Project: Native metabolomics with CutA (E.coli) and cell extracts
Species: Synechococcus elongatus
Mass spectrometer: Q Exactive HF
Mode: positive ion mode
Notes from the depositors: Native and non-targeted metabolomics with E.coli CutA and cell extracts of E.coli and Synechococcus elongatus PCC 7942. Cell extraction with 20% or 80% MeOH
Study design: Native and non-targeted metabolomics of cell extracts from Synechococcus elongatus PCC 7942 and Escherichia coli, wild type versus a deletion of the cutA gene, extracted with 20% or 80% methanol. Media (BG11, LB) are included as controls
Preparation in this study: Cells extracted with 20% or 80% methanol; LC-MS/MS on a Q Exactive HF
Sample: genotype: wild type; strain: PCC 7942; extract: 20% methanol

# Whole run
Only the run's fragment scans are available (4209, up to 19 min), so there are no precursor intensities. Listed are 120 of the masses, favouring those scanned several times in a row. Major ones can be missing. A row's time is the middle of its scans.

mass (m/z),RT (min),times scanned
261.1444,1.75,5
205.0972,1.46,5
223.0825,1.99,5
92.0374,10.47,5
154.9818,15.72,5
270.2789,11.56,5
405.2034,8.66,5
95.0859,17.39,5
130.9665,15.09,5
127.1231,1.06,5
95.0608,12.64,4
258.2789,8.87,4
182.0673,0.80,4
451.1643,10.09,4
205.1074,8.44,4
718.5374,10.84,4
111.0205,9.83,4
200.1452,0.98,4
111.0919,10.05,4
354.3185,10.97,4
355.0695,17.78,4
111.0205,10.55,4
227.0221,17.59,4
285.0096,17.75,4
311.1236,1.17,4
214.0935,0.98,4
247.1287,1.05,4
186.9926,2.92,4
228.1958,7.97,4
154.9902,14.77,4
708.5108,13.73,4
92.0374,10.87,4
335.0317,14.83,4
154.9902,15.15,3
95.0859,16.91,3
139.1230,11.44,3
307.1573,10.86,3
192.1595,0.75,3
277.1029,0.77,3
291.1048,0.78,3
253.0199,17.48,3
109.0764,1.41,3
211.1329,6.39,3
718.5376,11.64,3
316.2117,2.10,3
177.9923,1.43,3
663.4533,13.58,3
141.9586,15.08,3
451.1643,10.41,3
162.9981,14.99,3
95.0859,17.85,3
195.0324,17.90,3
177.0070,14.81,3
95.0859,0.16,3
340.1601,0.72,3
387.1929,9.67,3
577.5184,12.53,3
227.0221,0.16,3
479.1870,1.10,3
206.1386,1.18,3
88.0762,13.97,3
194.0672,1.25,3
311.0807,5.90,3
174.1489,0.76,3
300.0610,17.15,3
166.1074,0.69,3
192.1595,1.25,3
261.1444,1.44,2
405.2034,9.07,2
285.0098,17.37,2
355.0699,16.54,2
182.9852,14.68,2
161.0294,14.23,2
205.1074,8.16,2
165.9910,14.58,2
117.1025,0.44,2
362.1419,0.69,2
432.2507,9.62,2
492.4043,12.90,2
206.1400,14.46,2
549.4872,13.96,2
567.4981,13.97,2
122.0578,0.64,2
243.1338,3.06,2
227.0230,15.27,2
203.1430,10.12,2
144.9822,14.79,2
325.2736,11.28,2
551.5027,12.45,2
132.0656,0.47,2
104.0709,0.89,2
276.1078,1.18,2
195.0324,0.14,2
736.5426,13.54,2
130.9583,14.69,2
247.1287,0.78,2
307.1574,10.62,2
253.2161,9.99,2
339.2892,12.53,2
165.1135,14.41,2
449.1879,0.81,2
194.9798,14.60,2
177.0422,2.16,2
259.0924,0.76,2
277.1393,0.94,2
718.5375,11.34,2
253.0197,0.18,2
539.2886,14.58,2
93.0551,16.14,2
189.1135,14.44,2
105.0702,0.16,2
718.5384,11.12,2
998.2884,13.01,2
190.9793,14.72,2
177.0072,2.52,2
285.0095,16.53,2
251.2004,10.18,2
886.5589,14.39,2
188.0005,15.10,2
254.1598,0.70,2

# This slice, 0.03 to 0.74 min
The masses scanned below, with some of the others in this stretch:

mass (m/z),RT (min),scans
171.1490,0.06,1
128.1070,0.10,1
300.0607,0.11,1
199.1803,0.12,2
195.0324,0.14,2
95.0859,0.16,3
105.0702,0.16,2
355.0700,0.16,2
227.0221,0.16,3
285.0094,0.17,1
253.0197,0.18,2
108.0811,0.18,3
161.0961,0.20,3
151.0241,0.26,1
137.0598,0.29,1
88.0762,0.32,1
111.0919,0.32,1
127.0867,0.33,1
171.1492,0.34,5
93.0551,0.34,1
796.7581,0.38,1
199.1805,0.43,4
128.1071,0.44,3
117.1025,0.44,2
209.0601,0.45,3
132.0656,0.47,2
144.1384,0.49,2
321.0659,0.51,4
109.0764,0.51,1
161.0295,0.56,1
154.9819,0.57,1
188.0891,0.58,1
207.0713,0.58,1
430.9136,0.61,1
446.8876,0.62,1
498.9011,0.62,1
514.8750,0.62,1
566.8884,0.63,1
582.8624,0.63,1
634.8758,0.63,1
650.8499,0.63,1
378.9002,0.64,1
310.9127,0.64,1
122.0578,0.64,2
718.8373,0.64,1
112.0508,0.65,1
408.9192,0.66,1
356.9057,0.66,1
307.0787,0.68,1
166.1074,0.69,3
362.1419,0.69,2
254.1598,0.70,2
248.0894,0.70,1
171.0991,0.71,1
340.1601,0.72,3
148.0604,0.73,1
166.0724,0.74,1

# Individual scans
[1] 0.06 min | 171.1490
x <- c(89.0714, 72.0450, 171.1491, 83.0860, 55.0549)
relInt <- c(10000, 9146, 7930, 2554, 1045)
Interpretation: Ion C9H19N2O+, likely [M+H]+ of C9H18N2O; structure open.
Chance of each structure for C9H18N2O [M+H]+: 3-Cyclohexyl-1,1-dimethylurea, CN(C)C(=O)NC1CCCCC1 (28%); not listed (72%)
Annotated peaks: 171.1491 = C9H19N2O+ (precursor); 89.0714 = C3H9N2O+; 83.0860 = C6H11+; 72.0450 = C3H6NO+; 55.0549 = C4H7+

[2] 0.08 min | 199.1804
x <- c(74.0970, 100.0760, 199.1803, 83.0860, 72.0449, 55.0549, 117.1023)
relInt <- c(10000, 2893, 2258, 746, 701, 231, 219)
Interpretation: Ion C11H23N2O+, likely [M+H]+ of C11H22N2O; structure open.
Chance of each structure for C11H22N2O [M+H]+: 3-cyclohexyl-1,1-diethylurea, CCN(CC)C(=O)NC1CCCCC1 (20%); not listed (80%)
Annotated peaks: 199.1803 = C11H23N2O+ (precursor); 100.0760 = C5H10NO+; 83.0860 = C6H11+; 74.0970 = C4H12N+; 72.0449 = C3H6NO+

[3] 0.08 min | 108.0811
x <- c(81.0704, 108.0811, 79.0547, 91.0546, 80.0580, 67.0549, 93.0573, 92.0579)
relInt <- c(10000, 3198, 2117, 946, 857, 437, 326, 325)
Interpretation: Composition C7H10N+; not identified further.
Annotated peaks: 108.0811 = C7H10N+ (precursor); 91.0546 = C7H7+; 81.0704 = C6H9+; 79.0547 = C6H7+; 67.0549 = C5H7+

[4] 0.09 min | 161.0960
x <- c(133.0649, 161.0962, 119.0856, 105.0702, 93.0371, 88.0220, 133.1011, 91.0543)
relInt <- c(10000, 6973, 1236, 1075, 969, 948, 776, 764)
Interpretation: Composition C11H13O+; not identified further.
Annotated peaks: 161.0962 = C11H13O+ (precursor); 133.1011 = C10H13+; 133.0649 = C9H9O+; 119.0856 = C9H11+; 105.0702 = C8H9+; 91.0543 = C7H7+

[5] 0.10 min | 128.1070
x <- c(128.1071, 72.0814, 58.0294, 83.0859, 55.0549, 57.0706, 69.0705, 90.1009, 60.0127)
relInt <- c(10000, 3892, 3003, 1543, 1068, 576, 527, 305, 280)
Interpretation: Composition C7H14NO+; not identified further.
Annotated peaks: 128.1071 = C7H14NO+ (precursor); 83.0859 = C6H11+; 72.0814 = C4H10N+; 69.0705 = C5H9+; 58.0294 = C2H4NO+; 57.0706 = C4H9+; 55.0549 = C4H7+

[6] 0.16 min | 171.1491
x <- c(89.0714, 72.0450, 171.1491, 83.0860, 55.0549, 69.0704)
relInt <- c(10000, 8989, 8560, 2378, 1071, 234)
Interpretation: Ion C9H19N2O+, likely [M+H]+ of C9H18N2O; structure open.
Chance of each structure for C9H18N2O [M+H]+: 3-Cyclohexyl-1,1-dimethylurea, CN(C)C(=O)NC1CCCCC1 (28%); not listed (72%)
Annotated peaks: 171.1491 = C9H19N2O+ (precursor); 89.0714 = C3H9N2O+; 83.0860 = C6H11+; 72.0450 = C3H6NO+; 55.0549 = C4H7+

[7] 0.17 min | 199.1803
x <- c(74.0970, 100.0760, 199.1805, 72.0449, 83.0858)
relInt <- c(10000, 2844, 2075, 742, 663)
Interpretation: Ion C11H23N2O+, likely [M+H]+ of C11H22N2O; structure open.
Chance of each structure for C11H22N2O [M+H]+: 3-cyclohexyl-1,1-diethylurea, CCN(CC)C(=O)NC1CCCCC1 (20%); not listed (80%)
Annotated peaks: 199.1805 = C11H23N2O+ (precursor); 100.0760 = C5H10NO+; 83.0858 = C6H11+; 74.0970 = C4H12N+; 72.0449 = C3H6NO+

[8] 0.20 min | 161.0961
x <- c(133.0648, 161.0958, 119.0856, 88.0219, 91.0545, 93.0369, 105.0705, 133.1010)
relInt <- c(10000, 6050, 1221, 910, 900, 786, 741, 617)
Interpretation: Composition C11H13O+; not identified further.
Annotated peaks: 161.0958 = C11H13O+ (precursor); 133.1010 = C10H13+; 133.0648 = C9H9O+; 119.0856 = C9H11+; 105.0705 = C8H9+; 91.0545 = C7H7+

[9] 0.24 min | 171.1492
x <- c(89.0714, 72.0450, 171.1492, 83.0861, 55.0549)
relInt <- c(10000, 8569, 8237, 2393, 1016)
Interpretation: Ion C9H19N2O+, likely [M+H]+ of C9H18N2O; structure open.
Chance of each structure for C9H18N2O [M+H]+: 3-Cyclohexyl-1,1-dimethylurea, CN(C)C(=O)NC1CCCCC1 (28%); not listed (72%)
Annotated peaks: 171.1492 = C9H19N2O+ (precursor); 89.0714 = C3H9N2O+; 83.0861 = C6H11+; 72.0450 = C3H6NO+; 55.0549 = C4H7+

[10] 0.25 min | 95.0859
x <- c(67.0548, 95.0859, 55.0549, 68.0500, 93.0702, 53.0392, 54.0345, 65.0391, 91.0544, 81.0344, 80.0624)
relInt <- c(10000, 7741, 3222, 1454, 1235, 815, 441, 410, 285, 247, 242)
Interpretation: Composition C7H11+; not identified further.
Annotated peaks: 95.0859 = C7H11+ (precursor); 67.0548 = C5H7+; 65.0391 = C5H5+; 55.0549 = C4H7+; 53.0392 = C4H5+

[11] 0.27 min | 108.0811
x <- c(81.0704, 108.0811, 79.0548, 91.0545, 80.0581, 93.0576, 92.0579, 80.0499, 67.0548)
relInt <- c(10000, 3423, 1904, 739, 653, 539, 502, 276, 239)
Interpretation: Composition C7H10N+; not identified further.
Annotated peaks: 108.0811 = C7H10N+ (precursor); 91.0545 = C7H7+; 81.0704 = C6H9+; 79.0548 = C6H7+

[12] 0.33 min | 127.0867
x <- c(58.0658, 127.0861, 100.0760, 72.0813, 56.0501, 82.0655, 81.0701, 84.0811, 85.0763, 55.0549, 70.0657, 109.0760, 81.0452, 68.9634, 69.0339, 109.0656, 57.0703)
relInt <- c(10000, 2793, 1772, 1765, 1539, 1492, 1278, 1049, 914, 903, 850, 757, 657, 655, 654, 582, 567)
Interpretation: Ion C6H11N2O+, likely [M+H]+ of C6H10N2O; structure open.
Annotated peaks: 127.0861 = C6H11N2O+ (precursor); 109.0760 = C6H9N2+; 100.0760 = C5H10NO+; 85.0763 = C4H9N2+; 84.0811 = C5H10N+; 82.0655 = C5H8N+; 81.0452 = C4H5N2+; 72.0813 = C4H10N+; 70.0657 = C4H8N+; 69.0339 = C4H5O+; 58.0658 = C3H8N+; 57.0703 = C4H9+; 56.0501 = C3H6N+; 55.0549 = C4H7+

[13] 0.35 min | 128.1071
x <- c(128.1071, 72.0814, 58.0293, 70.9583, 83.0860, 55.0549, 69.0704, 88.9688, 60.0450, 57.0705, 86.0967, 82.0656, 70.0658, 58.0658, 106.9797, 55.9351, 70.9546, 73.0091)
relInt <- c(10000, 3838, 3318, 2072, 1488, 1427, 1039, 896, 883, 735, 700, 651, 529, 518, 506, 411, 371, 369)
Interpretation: Composition C7H14NO+; not identified further.
Annotated peaks: 128.1071 = C7H14NO+ (precursor); 86.0967 = C5H12N+; 83.0860 = C6H11+; 82.0656 = C5H8N+; 72.0814 = C4H10N+; 70.0658 = C4H8N+; 69.0704 = C5H9+; 60.0450 = C2H6NO+; 58.0658 = C3H8N+; 58.0293 = C2H4NO+; 57.0705 = C4H9+; 55.0549 = C4H7+

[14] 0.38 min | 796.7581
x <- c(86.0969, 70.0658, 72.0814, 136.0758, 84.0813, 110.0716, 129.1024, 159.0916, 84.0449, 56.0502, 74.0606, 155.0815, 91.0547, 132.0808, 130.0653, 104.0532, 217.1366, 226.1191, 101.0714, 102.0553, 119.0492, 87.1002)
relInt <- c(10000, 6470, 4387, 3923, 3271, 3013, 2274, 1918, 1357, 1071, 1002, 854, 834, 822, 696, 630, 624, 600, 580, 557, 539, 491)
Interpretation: Low-mass fragments fit 159.0916 C10H11N2+, 155.0815 C7H11N2O2+, 136.0758 C8H10NO+, 132.0808 C9H10N+, 130.0653 C9H8N+, 129.1024 C6H13N2O+, 110.0716 C5H8N3+, 102.0553 C4H8NO2+, 101.0714 C4H9N2O+, 91.0547 C7H7+, 86.0969 C5H12N+, 84.0813 C5H10N+, 84.0449 C4H6NO+, 74.0606 C3H8NO+. No confident formula. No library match.

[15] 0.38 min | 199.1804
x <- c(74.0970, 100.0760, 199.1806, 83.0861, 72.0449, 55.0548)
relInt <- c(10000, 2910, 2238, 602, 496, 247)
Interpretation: Ion C11H23N2O+, likely [M+H]+ of C11H22N2O; structure open.
Chance of each structure for C11H22N2O [M+H]+: 3-cyclohexyl-1,1-diethylurea, CCN(CC)C(=O)NC1CCCCC1 (20%); not listed (80%)
Annotated peaks: 199.1806 = C11H23N2O+ (precursor); 100.0760 = C5H10NO+; 83.0861 = C6H11+; 74.0970 = C4H12N+; 72.0449 = C3H6NO+

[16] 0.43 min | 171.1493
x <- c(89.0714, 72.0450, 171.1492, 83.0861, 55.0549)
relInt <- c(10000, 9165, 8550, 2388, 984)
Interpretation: Ion C9H19N2O+, likely [M+H]+ of C9H18N2O; structure open.
Chance of each structure for C9H18N2O [M+H]+: 3-Cyclohexyl-1,1-dimethylurea, CN(C)C(=O)NC1CCCCC1 (28%); not listed (72%)
Annotated peaks: 171.1492 = C9H19N2O+ (precursor); 89.0714 = C3H9N2O+; 83.0861 = C6H11+; 72.0450 = C3H6NO+; 55.0549 = C4H7+

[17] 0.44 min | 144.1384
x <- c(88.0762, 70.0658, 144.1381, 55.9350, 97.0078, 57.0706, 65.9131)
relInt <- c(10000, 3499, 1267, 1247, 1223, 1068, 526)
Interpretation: Ion C8H18NO+, likely [M+H]+ of C8H17NO; structure open.
Annotated peaks: 144.1381 = C8H18NO+ (precursor); 88.0762 = C4H10NO+; 70.0658 = C4H8N+; 57.0706 = C4H9+

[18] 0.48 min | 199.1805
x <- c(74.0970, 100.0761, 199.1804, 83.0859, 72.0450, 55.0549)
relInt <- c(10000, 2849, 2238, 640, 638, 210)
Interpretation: Ion C11H23N2O+, likely [M+H]+ of C11H22N2O; structure open. Likely class: Organic carbonic acids and derivatives.
Chance of each structure for C11H22N2O [M+H]+: 3-cyclohexyl-1,1-diethylurea, CCN(CC)C(=O)NC1CCCCC1 (20%); not listed (80%)
Annotated peaks: 199.1804 = C11H23N2O+ (precursor); 100.0761 = C5H10NO+; 83.0859 = C6H11+; 74.0970 = C4H12N+; 72.0450 = C3H6NO+

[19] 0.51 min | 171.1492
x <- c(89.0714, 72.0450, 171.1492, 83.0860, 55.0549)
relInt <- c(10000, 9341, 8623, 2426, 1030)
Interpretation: Ion C9H19N2O+, likely [M+H]+ of C9H18N2O; structure open.
Chance of each structure for C9H18N2O [M+H]+: 3-Cyclohexyl-1,1-dimethylurea, CN(C)C(=O)NC1CCCCC1 (28%); not listed (72%)
Annotated peaks: 171.1492 = C9H19N2O+ (precursor); 89.0714 = C3H9N2O+; 83.0860 = C6H11+; 72.0450 = C3H6NO+; 55.0549 = C4H7+

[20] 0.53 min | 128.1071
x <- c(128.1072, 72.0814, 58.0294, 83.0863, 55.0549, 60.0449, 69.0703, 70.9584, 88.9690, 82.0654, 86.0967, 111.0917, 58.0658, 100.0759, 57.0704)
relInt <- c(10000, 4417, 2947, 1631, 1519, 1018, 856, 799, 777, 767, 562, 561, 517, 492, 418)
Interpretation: Composition C7H14NO+; not identified further.
Annotated peaks: 128.1072 = C7H14NO+ (precursor); 100.0759 = C5H10NO+; 86.0967 = C5H12N+; 83.0863 = C6H11+; 82.0654 = C5H8N+; 72.0814 = C4H10N+; 69.0703 = C5H9+; 60.0449 = C2H6NO+; 58.0658 = C3H8N+; 58.0294 = C2H4NO+; 57.0704 = C4H9+; 55.0549 = C4H7+

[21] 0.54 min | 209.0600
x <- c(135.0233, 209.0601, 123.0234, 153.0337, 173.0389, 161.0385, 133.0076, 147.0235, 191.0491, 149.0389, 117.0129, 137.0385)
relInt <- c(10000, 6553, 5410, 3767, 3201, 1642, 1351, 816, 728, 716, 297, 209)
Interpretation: Formula only (level 4): ion C14H9O2+; adduct uncertain.

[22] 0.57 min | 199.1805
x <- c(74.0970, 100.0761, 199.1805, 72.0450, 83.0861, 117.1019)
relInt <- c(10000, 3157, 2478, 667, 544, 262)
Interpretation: Ion C11H23N2O+, likely [M+H]+ of C11H22N2O; structure open.
Chance of each structure for C11H22N2O [M+H]+: 3-cyclohexyl-1,1-diethylurea, CCN(CC)C(=O)NC1CCCCC1 (20%); not listed (80%)
Annotated peaks: 199.1805 = C11H23N2O+ (precursor); 100.0761 = C5H10NO+; 83.0861 = C6H11+; 74.0970 = C4H12N+; 72.0450 = C3H6NO+

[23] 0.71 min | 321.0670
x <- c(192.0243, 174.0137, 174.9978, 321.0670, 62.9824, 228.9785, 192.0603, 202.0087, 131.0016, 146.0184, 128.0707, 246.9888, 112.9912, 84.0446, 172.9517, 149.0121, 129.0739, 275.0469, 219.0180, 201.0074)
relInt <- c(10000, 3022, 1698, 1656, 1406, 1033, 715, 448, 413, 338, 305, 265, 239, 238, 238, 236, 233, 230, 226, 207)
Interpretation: Mass differences fit C5H7NO3 to 192.0243. Candidate ion formulas, none certain: C12H18ClN2O4S+ 0.19. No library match.

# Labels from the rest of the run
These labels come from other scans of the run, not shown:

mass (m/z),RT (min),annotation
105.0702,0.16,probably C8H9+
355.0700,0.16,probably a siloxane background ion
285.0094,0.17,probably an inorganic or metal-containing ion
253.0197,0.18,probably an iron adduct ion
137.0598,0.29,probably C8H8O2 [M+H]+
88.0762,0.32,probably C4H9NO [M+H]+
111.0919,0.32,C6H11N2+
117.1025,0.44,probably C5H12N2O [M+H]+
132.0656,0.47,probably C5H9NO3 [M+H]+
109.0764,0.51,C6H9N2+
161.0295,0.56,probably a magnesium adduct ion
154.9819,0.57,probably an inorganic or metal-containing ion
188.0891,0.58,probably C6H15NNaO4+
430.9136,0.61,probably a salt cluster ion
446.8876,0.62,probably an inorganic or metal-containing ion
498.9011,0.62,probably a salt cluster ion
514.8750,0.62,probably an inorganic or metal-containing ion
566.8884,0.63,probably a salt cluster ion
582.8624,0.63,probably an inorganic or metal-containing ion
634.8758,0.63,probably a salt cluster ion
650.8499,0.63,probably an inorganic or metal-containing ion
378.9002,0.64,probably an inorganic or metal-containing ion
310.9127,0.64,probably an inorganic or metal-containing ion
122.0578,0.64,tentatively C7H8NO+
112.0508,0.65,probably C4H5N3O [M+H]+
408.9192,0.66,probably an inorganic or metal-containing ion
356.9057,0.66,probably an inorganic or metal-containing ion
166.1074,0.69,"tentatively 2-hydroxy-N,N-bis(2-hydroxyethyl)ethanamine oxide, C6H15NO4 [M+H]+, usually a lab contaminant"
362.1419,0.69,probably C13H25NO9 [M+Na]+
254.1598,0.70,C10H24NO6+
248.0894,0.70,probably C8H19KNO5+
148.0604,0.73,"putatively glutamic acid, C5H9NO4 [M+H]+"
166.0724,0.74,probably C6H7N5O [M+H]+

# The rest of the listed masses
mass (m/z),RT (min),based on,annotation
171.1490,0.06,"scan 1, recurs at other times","probably C9H18N2O [M+H]+ (perhaps background, or a peak's tail)"
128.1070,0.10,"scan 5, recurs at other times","C7H14NO+ (perhaps background, or a peak's tail)"
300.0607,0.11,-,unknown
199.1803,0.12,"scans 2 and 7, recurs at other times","probably C11H22N2O [M+H]+ (perhaps background, or a peak's tail)"
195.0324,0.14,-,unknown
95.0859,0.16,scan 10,C7H11+
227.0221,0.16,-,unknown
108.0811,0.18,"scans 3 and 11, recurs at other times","C7H10N+ (perhaps background, or a peak's tail)"
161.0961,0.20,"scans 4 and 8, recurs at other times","C11H13O+ (perhaps background, or a peak's tail)"
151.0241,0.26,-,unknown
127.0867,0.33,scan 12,probably C6H10N2O [M+H]+
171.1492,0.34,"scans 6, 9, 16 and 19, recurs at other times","probably C9H18N2O [M+H]+ (perhaps background, or a peak's tail)"
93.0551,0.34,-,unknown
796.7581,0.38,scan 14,unknown
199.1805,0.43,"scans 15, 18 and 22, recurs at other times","probably C11H22N2O [M+H]+ (perhaps background, or a peak's tail)"
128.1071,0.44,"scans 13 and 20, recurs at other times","C7H14NO+ (perhaps background, or a peak's tail)"
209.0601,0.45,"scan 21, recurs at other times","C14H9O2+ (perhaps background, or a peak's tail)"
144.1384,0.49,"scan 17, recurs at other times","probably C8H17NO [M+H]+ (perhaps background, or a peak's tail)"
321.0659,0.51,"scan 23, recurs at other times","unknown (perhaps background, or a peak's tail)"
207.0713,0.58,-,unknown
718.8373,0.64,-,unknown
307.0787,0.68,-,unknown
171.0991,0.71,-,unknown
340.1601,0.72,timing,probably [M+H]+ of the molecule that gives 362.1419 (C13H25NO9)

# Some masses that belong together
- At 0.69 min, 2 masses probably come from one molecule, C13H25NO9: 362.1419 [M+Na]+ and 340.1601 [M+H]+.